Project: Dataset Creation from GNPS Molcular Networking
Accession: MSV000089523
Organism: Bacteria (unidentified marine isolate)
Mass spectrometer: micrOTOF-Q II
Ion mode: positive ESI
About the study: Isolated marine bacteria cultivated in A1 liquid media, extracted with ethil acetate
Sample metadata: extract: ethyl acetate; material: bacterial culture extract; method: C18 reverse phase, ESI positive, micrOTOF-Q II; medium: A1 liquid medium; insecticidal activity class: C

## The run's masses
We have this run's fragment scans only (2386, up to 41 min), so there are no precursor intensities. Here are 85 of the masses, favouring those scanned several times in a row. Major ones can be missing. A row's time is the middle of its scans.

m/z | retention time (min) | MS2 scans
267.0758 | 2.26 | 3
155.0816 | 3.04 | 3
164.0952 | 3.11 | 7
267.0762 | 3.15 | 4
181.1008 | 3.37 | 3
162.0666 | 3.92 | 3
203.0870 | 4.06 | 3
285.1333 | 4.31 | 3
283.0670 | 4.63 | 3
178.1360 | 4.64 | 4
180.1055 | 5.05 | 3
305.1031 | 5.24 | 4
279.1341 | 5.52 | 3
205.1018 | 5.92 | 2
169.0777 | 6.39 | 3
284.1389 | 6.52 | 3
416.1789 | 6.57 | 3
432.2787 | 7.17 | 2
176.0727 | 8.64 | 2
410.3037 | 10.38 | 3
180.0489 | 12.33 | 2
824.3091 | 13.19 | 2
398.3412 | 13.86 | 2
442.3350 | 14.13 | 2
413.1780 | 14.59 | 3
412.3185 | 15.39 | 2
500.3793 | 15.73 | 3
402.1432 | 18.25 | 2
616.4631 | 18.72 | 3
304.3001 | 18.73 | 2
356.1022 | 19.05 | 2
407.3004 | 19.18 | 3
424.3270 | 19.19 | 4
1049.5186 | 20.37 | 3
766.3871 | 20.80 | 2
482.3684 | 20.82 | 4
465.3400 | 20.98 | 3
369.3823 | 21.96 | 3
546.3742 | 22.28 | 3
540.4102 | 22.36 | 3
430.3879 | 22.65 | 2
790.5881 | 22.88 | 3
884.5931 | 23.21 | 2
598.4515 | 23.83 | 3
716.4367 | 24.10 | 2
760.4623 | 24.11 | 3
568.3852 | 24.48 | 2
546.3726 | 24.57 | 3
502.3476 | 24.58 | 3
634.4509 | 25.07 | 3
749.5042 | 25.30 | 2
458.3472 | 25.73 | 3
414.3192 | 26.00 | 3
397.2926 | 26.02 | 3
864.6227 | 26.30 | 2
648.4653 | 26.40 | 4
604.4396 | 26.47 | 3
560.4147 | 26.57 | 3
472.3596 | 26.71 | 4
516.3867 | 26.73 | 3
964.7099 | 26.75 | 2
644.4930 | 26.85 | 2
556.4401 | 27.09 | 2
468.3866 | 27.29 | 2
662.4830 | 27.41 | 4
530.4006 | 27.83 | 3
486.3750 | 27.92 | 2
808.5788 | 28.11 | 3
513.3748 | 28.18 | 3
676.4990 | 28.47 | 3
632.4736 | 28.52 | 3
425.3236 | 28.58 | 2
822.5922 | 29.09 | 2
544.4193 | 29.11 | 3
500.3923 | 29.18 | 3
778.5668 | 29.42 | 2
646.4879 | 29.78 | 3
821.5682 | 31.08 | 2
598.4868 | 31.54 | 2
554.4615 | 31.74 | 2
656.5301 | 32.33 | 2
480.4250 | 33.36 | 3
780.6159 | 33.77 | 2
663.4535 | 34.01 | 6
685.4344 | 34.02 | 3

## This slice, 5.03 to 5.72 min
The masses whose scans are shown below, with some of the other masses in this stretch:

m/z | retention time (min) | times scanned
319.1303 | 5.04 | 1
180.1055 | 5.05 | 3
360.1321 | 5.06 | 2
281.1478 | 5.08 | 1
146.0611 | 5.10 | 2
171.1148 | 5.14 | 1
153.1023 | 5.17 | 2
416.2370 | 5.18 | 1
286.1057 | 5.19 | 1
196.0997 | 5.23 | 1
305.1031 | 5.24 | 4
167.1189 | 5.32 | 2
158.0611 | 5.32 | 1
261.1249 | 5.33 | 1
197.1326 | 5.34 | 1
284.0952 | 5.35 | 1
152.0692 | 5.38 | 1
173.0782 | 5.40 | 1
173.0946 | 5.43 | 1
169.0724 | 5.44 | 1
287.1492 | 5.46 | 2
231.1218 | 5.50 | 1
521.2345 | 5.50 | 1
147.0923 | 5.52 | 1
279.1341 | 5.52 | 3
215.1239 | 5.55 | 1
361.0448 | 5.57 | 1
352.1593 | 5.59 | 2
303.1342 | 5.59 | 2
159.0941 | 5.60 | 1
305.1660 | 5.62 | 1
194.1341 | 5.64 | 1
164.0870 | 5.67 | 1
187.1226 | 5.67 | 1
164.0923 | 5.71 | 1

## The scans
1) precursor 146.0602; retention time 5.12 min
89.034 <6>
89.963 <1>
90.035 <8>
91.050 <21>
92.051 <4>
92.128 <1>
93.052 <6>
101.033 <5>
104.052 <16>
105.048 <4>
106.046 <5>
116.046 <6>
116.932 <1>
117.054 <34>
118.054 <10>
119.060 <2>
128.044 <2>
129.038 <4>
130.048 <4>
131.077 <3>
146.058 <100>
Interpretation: The ion is C9H8NO+. A better scan would help confirm this.

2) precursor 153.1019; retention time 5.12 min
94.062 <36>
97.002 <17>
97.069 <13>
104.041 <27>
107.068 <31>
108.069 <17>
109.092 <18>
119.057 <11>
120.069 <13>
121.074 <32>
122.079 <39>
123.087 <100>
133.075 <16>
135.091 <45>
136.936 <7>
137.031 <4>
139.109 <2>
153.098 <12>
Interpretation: Ion formula probably C8H13N2O+. Much of the strong signal is not assigned to this ion.

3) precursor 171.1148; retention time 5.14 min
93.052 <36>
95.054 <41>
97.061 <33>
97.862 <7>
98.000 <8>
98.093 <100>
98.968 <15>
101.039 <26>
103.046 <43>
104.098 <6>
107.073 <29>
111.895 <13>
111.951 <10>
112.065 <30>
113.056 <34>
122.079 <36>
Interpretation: Ion formula probably C8H15N2O2+. Another ion of the same compound would help confirm this. Much of the strong signal is not assigned to this ion.

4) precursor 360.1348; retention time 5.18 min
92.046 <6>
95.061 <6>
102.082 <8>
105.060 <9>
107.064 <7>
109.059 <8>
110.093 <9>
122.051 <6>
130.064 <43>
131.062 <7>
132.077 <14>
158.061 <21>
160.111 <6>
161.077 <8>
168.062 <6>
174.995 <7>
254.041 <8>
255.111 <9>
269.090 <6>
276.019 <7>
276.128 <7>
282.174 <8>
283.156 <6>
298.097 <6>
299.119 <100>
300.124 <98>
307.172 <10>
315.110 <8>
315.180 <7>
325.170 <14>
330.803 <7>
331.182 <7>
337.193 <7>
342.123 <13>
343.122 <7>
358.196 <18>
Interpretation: Precursor loses H2O to 342.123. Formula candidates: C18H19FN3O4+ 0.68. If right, neutral C18H18FN3O4, [M+H]+. Under C18H19FN3O4+: fragment formulas: 342.123 C18H17FN3O3+, 315.110 C17H16FN2O3+, 300.124 C17H18NO4+, 299.119 C17H16FN2O2+, 298.097 C16H13FN3O2+, 254.041 C14H8NO4+, 161.077 C11H10F+, 131.062 C5H8FN2O+, 109.059 C2H9N2O3+.

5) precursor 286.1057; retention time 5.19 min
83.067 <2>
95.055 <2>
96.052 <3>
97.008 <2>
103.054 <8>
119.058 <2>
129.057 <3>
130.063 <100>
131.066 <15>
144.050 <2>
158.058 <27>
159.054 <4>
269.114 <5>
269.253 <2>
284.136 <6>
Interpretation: Unassigned.

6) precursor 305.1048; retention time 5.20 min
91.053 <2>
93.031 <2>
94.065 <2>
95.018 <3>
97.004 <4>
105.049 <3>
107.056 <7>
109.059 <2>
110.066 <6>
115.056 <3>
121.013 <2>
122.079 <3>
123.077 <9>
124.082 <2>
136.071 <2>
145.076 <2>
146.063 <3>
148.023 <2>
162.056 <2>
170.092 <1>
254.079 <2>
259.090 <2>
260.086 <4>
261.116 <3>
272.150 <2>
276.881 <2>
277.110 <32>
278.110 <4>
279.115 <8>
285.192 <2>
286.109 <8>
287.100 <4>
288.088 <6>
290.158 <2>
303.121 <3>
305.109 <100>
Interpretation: Precursor loses CO to 277.110. Fragments with one fitting formula: 122.079 C4H12NO3+.

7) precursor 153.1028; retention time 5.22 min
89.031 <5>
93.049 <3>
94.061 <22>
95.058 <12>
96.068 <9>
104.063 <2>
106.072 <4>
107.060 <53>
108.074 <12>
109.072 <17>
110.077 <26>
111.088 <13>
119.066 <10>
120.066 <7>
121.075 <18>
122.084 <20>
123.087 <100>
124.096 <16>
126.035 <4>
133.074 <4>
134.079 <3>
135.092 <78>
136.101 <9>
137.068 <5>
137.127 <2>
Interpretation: The ion is C8H13N2O+. A better scan would help confirm this. Much of the strong signal is not assigned to this ion.

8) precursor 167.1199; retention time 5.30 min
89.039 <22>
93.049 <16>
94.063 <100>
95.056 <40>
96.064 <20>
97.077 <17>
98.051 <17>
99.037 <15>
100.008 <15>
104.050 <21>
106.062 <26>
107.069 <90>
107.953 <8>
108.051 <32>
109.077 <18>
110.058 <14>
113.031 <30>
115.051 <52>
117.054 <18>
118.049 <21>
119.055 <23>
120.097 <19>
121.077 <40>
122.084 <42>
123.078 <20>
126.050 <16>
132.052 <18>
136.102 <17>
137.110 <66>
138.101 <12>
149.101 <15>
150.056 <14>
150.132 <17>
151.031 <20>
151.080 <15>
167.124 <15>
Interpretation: Precursor loses C2H6O to 121.077. Fragments with one fitting formula: 109.077 C6H9N2+, 97.077 C5H9N2+.

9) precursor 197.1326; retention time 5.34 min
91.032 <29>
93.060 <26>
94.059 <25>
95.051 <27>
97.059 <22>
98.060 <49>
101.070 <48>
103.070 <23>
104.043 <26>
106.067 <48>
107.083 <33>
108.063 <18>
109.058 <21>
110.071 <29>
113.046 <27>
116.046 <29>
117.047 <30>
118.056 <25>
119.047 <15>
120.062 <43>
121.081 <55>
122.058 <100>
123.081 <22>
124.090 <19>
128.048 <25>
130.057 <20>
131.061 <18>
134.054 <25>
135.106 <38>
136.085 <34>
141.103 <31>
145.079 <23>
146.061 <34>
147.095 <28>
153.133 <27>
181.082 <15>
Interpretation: Unassigned.

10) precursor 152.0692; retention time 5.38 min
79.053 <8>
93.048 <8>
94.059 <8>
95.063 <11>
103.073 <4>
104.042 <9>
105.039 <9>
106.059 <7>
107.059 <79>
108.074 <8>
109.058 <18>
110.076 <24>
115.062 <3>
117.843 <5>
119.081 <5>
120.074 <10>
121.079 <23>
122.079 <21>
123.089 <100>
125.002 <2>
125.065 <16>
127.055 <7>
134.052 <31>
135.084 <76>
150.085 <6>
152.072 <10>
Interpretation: Ion formula probably C8H10NO2+. A better scan would help confirm this. Much of the strong signal is not assigned to this ion.

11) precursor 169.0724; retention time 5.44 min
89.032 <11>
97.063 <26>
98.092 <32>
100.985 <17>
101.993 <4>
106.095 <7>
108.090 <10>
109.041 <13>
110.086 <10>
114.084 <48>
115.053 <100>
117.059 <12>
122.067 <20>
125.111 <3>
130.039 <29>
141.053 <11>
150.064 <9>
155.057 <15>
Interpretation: The ion is C9H10N2Na+. Another ion of the same compound would help confirm this. Much of the strong signal is not assigned to this ion.

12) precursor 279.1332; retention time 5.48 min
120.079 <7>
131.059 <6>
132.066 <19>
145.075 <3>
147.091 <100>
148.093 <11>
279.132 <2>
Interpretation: [M+H]+ of C14H18N2O4, probably alpha-ribazole, Cc1cc2ncn(C3OC(CO)C(O)C3O)c2cc1C. Estimated probability 0.81.
Ranked candidates for C14H18N2O4 [M+H]+: alpha-ribazole, Cc1cc2ncn(C3OC(CO)C(O)C3O)c2cc1C 81%; not listed 19%
Assigned peaks: 120.079 C8H10N+; 131.059 C8H7N2+; 132.066 C5H10NO3+; 147.091 C9H11N2+ (piece *n1cnc2cc(C)c(C)cc21); 279.132 C14H19N2O4+ precursor

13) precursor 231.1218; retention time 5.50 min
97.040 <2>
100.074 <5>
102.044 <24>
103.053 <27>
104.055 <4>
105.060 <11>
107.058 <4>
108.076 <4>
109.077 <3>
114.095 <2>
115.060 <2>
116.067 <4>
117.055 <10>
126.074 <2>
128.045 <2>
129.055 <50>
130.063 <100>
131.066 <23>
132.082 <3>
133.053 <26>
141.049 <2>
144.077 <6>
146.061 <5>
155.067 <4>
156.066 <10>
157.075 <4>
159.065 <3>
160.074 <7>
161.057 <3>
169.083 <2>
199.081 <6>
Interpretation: Formula candidates: C11H19O5+ 0.34.

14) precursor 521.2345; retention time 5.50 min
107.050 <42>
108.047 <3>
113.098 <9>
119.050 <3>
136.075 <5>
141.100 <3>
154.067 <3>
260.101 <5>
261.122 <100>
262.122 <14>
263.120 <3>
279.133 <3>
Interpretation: Ion formula probably C28H33N4O6+. A better scan would help confirm this. Estimated probability 0.86.
Assigned peaks: 107.050 C7H7O+; 136.075 C8H10NO+; 260.101 C13H14N3O3+; 261.122 C14H17N2O3+; 262.122 C18H16NO+

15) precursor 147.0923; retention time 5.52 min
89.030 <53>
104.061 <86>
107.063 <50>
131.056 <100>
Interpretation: Ion formula probably C9H11N2+. Much of the strong signal is not assigned to this ion.

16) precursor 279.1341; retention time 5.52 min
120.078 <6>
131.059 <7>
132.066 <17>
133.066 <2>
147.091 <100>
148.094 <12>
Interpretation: [M+H]+ of C14H18N2O4, probably alpha-ribazole, Cc1cc2ncn(C3OC(CO)C(O)C3O)c2cc1C. Estimated probability 0.81. Class: Nucleoside and nucleotide analogues.
Ranked candidates for C14H18N2O4 [M+H]+: alpha-ribazole, Cc1cc2ncn(C3OC(CO)C(O)C3O)c2cc1C 81%; not listed 19%
Assigned peaks: 131.059 C8H7N2+; 132.066 C5H10NO3+; 147.091 C9H11N2+ (piece *n1cnc2cc(C)c(C)cc21)

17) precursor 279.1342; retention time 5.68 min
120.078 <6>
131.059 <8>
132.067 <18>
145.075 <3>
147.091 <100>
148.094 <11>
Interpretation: [M+H]+ of C14H18N2O4, probably alpha-ribazole, Cc1cc2ncn(C3OC(CO)C(O)C3O)c2cc1C. Estimated probability 0.81. Class: Nucleoside and nucleotide analogues.
Ranked candidates for C14H18N2O4 [M+H]+: alpha-ribazole, Cc1cc2ncn(C3OC(CO)C(O)C3O)c2cc1C 81%; not listed 19%
Assigned peaks: 131.059 C8H7N2+; 132.067 C5H10NO3+; 147.091 C9H11N2+ (piece *n1cnc2cc(C)c(C)cc21)

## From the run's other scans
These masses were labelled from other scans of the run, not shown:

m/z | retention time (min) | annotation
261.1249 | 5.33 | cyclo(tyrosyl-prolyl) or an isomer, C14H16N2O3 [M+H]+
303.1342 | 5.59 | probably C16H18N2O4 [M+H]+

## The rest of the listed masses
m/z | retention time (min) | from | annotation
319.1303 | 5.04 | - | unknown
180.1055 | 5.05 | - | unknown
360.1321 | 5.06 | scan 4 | unknown
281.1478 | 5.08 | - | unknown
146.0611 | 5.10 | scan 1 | probably C9H8NO+
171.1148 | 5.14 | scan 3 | tentatively C8H15N2O2+ (the spectrum may be mixed)
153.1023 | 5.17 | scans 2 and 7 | tentatively C8H13N2O+ (the spectrum may be mixed)
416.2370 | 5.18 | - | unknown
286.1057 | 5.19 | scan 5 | unknown
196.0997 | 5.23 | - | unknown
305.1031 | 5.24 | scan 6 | unknown
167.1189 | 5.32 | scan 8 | unknown
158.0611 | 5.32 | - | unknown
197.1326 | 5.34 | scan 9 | unknown
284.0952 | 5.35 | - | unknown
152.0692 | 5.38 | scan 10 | tentatively C8H10NO2+ (the spectrum may be mixed)
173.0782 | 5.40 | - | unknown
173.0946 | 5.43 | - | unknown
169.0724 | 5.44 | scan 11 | probably C9H10N2Na+ (the spectrum may be mixed)
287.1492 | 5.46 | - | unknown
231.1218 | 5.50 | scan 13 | unknown
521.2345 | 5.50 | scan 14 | tentatively C28H33N4O6+
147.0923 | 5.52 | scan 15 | tentatively C9H11N2+ (the spectrum may be mixed)
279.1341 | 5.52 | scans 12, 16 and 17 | likely alpha-ribazole, C14H18N2O4 [M+H]+
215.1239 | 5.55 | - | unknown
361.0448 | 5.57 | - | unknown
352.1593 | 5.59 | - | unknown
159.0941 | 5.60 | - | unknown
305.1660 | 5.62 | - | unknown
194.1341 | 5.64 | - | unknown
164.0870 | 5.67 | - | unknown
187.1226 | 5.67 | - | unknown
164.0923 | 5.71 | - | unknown